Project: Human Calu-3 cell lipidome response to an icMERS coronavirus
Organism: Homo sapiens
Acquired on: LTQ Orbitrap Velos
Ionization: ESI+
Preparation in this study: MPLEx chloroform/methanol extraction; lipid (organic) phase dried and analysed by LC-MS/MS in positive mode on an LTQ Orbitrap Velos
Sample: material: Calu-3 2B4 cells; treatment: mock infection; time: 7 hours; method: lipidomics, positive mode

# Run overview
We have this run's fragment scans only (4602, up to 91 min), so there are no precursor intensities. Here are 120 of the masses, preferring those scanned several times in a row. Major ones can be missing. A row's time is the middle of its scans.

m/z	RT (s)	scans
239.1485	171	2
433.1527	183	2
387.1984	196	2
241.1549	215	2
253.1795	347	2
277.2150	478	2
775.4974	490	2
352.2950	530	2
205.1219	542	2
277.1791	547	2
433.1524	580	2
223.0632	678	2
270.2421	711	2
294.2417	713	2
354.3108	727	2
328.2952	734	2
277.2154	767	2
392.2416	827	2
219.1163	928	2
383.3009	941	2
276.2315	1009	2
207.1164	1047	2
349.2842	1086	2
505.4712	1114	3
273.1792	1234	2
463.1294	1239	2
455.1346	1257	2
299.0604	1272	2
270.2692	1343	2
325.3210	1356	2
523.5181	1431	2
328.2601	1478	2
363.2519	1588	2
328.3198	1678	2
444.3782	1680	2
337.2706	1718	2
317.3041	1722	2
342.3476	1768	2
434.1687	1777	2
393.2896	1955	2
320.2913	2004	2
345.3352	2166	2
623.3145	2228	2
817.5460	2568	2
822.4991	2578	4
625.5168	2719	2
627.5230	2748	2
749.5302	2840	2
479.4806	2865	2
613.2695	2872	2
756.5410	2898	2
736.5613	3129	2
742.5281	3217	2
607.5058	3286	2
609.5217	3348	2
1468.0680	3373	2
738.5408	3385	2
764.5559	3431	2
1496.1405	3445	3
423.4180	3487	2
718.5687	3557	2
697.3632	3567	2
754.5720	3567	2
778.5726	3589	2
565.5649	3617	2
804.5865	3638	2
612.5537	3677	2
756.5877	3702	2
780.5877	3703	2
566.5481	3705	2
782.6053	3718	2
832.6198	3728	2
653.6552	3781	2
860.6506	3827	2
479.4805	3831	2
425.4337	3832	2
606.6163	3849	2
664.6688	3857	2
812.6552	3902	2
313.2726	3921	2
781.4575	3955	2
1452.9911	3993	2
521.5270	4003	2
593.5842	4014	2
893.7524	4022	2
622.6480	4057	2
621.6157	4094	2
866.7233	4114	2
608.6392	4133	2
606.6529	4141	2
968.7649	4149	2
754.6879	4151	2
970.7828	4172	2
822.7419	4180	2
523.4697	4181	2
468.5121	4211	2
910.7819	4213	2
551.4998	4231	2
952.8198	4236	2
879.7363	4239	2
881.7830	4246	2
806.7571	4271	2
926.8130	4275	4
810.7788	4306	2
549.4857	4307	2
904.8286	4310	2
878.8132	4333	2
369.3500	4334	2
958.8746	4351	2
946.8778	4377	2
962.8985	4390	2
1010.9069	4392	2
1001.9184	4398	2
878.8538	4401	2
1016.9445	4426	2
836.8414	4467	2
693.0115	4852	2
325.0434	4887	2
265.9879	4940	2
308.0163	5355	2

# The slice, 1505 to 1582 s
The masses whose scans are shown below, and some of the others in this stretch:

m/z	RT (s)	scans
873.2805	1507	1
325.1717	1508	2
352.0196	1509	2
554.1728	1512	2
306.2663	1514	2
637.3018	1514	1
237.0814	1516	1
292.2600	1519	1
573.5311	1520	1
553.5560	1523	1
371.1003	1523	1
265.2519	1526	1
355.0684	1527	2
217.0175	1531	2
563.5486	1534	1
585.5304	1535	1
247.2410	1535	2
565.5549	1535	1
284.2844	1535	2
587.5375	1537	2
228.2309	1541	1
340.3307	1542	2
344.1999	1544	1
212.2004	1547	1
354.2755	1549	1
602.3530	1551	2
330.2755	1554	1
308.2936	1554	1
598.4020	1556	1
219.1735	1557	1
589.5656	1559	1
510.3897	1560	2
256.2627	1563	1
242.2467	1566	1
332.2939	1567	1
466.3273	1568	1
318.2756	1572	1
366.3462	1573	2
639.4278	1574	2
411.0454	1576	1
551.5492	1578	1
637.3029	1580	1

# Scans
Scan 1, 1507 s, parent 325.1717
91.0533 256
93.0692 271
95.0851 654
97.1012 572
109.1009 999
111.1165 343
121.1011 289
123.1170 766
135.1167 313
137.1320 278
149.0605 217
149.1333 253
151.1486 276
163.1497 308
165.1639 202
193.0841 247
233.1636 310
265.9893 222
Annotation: Fragments with one fitting formula: 137.1320 C10H17+, 135.1167 C10H15+, 123.1170 C9H15+, 121.1011 C9H13+, 111.1165 C8H15+, 109.1009 C8H13+, 97.1012 C7H13+, 95.0851 C7H11+.

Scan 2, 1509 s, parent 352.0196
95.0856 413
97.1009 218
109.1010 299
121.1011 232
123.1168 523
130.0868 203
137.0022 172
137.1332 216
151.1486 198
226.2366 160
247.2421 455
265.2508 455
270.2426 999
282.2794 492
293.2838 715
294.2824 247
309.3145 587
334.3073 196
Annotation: Fragments with one fitting formula: 151.1486 C11H19+, 137.1332 C10H17+, 130.0868 C6H12NO2+, 123.1168 C9H15+, 121.1011 C9H13+, 109.1010 C8H13+, 97.1009 C7H13+, 95.0856 C7H11+.

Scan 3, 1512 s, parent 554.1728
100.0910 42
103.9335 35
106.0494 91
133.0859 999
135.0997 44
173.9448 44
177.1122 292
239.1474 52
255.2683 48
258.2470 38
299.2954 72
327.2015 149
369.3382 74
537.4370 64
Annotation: Fragments with one fitting formula: 133.0859 C6H13O3+, 106.0494 C3H8NO3+. Possible markers: 133.0859 (polyethylene glycol unit).

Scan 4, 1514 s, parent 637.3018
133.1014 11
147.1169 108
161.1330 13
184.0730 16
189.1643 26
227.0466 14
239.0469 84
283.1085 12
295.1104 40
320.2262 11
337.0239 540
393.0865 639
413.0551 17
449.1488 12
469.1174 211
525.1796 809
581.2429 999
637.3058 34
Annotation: Ion formula probably C33H51O8P2+. (p = 0.58).
Chance of each structure for C33H50O8P2 [M+H]+: CC(C)(C)c1ccc(OP2(=O)OCC3(CO2)COP(=O)(Oc2ccc(C(C)(C)C)cc2C(C)(C)C)OC3)c(C(C)(C)C)c1 0.28; not listed 0.72
Peaks: 637.3058 precursor; 581.2429 C29H43O8P2+; 525.1796 C25H35O8P2+; 469.1174 C21H27O8P2+; 393.0865 C15H23O8P2+; 337.0239 C11H15O8P2+; 239.0469 C11H12O4P+; 147.1169 C11H15+

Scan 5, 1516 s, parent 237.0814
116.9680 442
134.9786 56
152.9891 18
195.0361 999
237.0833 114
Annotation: Reads as inorganic or metal-containing ion. (p = 0.93)

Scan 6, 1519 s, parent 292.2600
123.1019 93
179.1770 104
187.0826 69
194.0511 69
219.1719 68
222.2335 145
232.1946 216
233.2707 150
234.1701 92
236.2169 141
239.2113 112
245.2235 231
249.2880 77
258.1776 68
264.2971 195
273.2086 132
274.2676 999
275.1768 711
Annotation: Ion formula probably C17H35NNaO+. Another ion of the same compound would help confirm this. Some main peaks are unassigned, so the spectrum may be mixed.

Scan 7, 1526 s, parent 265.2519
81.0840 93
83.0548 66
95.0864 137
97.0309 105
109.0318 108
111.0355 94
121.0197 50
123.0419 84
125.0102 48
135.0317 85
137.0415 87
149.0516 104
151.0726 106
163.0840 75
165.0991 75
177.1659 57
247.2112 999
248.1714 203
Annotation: The ion is C18H33O+. This scan alone may not settle the call. Some main peaks are unassigned, so the spectrum may be mixed.

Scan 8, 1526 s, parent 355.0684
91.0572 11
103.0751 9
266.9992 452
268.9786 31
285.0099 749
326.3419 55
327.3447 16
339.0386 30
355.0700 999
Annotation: Reads as siloxane background ion. (p = 0.95)

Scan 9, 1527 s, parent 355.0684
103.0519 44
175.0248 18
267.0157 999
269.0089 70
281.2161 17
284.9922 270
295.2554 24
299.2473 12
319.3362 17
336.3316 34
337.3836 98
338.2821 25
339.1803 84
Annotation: Reads as siloxane background ion. This scan alone may not settle the call. (p = 0.93)

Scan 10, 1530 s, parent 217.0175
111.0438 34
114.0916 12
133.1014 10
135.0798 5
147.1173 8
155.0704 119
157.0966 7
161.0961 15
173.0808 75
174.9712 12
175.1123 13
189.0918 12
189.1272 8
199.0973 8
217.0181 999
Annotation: Fragments with one fitting formula: 111.0438 C6H7O2+.

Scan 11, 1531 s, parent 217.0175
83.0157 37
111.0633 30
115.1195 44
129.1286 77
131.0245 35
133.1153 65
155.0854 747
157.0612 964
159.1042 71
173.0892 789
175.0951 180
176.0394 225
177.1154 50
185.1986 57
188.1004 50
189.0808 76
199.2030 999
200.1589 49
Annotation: Unassigned.

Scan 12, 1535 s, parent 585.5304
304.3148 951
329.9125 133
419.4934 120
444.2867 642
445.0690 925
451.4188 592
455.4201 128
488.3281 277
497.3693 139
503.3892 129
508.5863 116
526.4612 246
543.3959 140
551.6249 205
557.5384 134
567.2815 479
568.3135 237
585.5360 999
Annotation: The ion is C36H70N2NaO2+. Another ion of the same compound would help confirm this. Some main peaks are unassigned, so the spectrum may be mixed.

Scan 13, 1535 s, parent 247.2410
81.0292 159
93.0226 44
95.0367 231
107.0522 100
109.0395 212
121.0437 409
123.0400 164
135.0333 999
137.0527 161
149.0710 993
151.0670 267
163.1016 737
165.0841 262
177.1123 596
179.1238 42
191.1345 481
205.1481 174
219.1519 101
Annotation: The ion is C18H31+. This scan alone may not settle the call. Some main peaks are unassigned, so the spectrum may be mixed.

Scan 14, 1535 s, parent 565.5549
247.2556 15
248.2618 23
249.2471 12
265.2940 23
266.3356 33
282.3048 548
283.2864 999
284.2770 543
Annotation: Ion formula probably C36H71N2O2+. The selected precursor is its M+2 isotope peak.

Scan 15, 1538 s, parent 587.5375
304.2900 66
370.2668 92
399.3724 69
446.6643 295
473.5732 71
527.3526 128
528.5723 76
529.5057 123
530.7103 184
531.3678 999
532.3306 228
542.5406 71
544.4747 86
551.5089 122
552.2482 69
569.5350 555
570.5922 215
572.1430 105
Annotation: Ion formula probably C39H71O3+. Another ion of the same compound would help confirm this.

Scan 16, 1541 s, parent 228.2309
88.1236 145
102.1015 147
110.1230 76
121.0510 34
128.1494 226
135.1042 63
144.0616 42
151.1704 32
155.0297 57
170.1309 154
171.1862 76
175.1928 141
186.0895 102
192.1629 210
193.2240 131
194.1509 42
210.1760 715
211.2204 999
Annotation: Ion formula probably C14H30NO+. This scan alone may not settle the call. Some main peaks are unassigned, so the spectrum may be mixed.

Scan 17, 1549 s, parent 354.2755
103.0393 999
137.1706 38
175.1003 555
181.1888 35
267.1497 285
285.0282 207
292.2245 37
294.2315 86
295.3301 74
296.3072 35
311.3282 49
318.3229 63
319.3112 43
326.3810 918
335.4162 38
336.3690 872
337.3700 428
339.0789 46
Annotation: The ion is C22H37NNaO+. Another ion of the same compound would help confirm this.

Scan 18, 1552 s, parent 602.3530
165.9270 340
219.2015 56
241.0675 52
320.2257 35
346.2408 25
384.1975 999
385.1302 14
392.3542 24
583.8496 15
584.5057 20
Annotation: The ion is C34H49N3NaO5+. This scan alone may not settle the call.

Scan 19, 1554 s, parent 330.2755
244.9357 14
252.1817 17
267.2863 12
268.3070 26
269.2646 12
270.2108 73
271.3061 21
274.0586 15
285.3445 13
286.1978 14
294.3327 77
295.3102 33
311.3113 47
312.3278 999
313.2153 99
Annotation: The ion is C20H37NNaO+. Another ion of the same compound would help confirm this.

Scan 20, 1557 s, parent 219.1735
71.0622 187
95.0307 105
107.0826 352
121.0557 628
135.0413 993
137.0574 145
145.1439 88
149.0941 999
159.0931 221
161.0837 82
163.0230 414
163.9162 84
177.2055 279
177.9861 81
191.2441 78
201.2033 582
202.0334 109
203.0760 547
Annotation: Ion formula probably C15H23O+. This scan alone may not settle the call. Some main peaks are unassigned, so the spectrum may be mixed.

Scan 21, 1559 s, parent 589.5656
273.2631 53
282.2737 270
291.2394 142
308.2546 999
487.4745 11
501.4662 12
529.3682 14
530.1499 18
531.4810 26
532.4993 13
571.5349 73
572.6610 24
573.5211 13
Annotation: Ion formula probably C38H73N2O2+. This scan alone may not settle the call. Some main peaks are unassigned, so the spectrum may be mixed.

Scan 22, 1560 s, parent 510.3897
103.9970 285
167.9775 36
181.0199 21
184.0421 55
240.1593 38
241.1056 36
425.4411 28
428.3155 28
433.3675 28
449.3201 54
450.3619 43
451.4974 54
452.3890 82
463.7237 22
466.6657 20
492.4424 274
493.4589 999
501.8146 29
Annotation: Ion formula probably C26H57NO6P+.

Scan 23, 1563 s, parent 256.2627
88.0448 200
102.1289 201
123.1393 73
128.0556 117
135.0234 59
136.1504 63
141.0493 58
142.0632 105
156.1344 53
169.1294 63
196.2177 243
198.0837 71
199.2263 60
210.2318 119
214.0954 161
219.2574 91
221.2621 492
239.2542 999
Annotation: Ion formula probably C16H34NO+. This scan alone may not settle the call. Some main peaks are unassigned, so the spectrum may be mixed.

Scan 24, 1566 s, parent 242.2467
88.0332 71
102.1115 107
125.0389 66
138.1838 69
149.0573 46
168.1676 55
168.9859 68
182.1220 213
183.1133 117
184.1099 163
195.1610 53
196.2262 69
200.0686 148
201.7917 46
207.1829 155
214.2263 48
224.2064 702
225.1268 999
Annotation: Ion formula probably C15H32NO+. This scan alone may not settle the call. Some main peaks are unassigned, so the spectrum may be mixed.

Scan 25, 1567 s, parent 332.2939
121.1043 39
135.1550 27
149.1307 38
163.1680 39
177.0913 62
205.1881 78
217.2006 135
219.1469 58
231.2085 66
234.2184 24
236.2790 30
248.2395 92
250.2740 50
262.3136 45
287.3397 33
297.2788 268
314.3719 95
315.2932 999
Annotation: Probably FA 22:4 amide, C22H37NO, as [M+H]+. This scan alone may not settle the call. (p = 0.85).
Peaks: 315.2932 C22H37N+•

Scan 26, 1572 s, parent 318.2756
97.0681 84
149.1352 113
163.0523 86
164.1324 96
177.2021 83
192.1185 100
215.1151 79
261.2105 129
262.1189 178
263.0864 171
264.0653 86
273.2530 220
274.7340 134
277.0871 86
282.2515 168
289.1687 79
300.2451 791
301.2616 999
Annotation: The ion is C19H37NNaO+. Another ion of the same compound would help confirm this.

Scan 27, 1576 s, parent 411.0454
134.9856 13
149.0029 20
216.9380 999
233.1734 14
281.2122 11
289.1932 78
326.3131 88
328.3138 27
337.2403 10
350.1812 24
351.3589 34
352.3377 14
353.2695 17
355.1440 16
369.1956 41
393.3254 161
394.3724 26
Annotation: Candidate ion formulas, none certain: C20H15N2O4S2+, score 0.09.

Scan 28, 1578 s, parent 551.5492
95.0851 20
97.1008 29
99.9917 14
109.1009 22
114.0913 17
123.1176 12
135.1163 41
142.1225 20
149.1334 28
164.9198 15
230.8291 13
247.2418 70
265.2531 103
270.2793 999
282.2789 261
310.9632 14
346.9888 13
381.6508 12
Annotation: The ion is C35H71N2O2+. (p = 0.99).
Peaks: 282.2789 C18H36NO+; 270.2793 C17H36NO+; 265.2531 C18H33O+; 247.2418 C18H31+; 135.1163 C10H15+

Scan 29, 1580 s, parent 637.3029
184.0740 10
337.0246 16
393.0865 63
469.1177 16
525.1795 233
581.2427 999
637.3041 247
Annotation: Mass differences fit C4H8 to 581.2427. Candidate ion formulas, none certain: C29H49O15+, score 0.27.

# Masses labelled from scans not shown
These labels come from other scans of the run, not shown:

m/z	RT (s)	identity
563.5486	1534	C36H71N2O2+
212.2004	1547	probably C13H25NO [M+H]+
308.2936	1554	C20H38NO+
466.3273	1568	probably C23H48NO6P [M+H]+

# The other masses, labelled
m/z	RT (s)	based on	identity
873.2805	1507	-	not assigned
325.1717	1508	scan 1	not assigned
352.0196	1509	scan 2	not assigned
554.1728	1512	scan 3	not assigned
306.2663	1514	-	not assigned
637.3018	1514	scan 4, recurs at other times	tentatively C33H51O8P2+ (perhaps background, or a peak's tail)
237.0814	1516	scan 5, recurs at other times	probably an inorganic or metal-containing ion (perhaps background, or a peak's tail)
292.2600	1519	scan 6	tentatively C17H35NNaO+ (the spectrum may be mixed)
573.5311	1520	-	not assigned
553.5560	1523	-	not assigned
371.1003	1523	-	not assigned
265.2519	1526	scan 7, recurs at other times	probably C18H33O+ (the spectrum may be mixed) (perhaps background, or a peak's tail)
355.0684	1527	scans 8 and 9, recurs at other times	probably a siloxane background ion (perhaps background, or a peak's tail)
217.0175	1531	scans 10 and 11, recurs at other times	not assigned (perhaps background, or a peak's tail)
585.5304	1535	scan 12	probably C36H70N2NaO2+ (the spectrum may be mixed)
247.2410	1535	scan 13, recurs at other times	probably C18H31+ (the spectrum may be mixed) (perhaps background, or a peak's tail)
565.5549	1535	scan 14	perhaps an isotope peak of C36H71N2O2+
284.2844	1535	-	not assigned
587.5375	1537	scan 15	tentatively C39H71O3+
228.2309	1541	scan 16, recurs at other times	tentatively C14H30NO+ (the spectrum may be mixed) (perhaps background, or a peak's tail)
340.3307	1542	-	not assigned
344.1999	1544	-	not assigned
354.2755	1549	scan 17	probably C22H37NNaO+
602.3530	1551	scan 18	probably C34H49N3NaO5+
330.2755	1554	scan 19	probably C20H37NNaO+
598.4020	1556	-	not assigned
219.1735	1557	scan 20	tentatively C15H23O+ (the spectrum may be mixed)
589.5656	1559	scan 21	tentatively C38H73N2O2+ (the spectrum may be mixed)
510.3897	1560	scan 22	tentatively C26H57NO6P+
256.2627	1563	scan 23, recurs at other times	tentatively C16H34NO+ (the spectrum may be mixed) (perhaps background, or a peak's tail)
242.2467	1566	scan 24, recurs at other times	tentatively C15H32NO+ (the spectrum may be mixed) (perhaps background, or a peak's tail)
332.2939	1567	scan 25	likely FA 22:4 amide, C22H37NO [M+H]+
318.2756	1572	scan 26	probably C19H37NNaO+
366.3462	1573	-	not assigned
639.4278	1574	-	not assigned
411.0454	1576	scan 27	not assigned
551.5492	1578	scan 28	C35H71N2O2+
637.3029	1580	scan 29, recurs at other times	not assigned (perhaps background, or a peak's tail)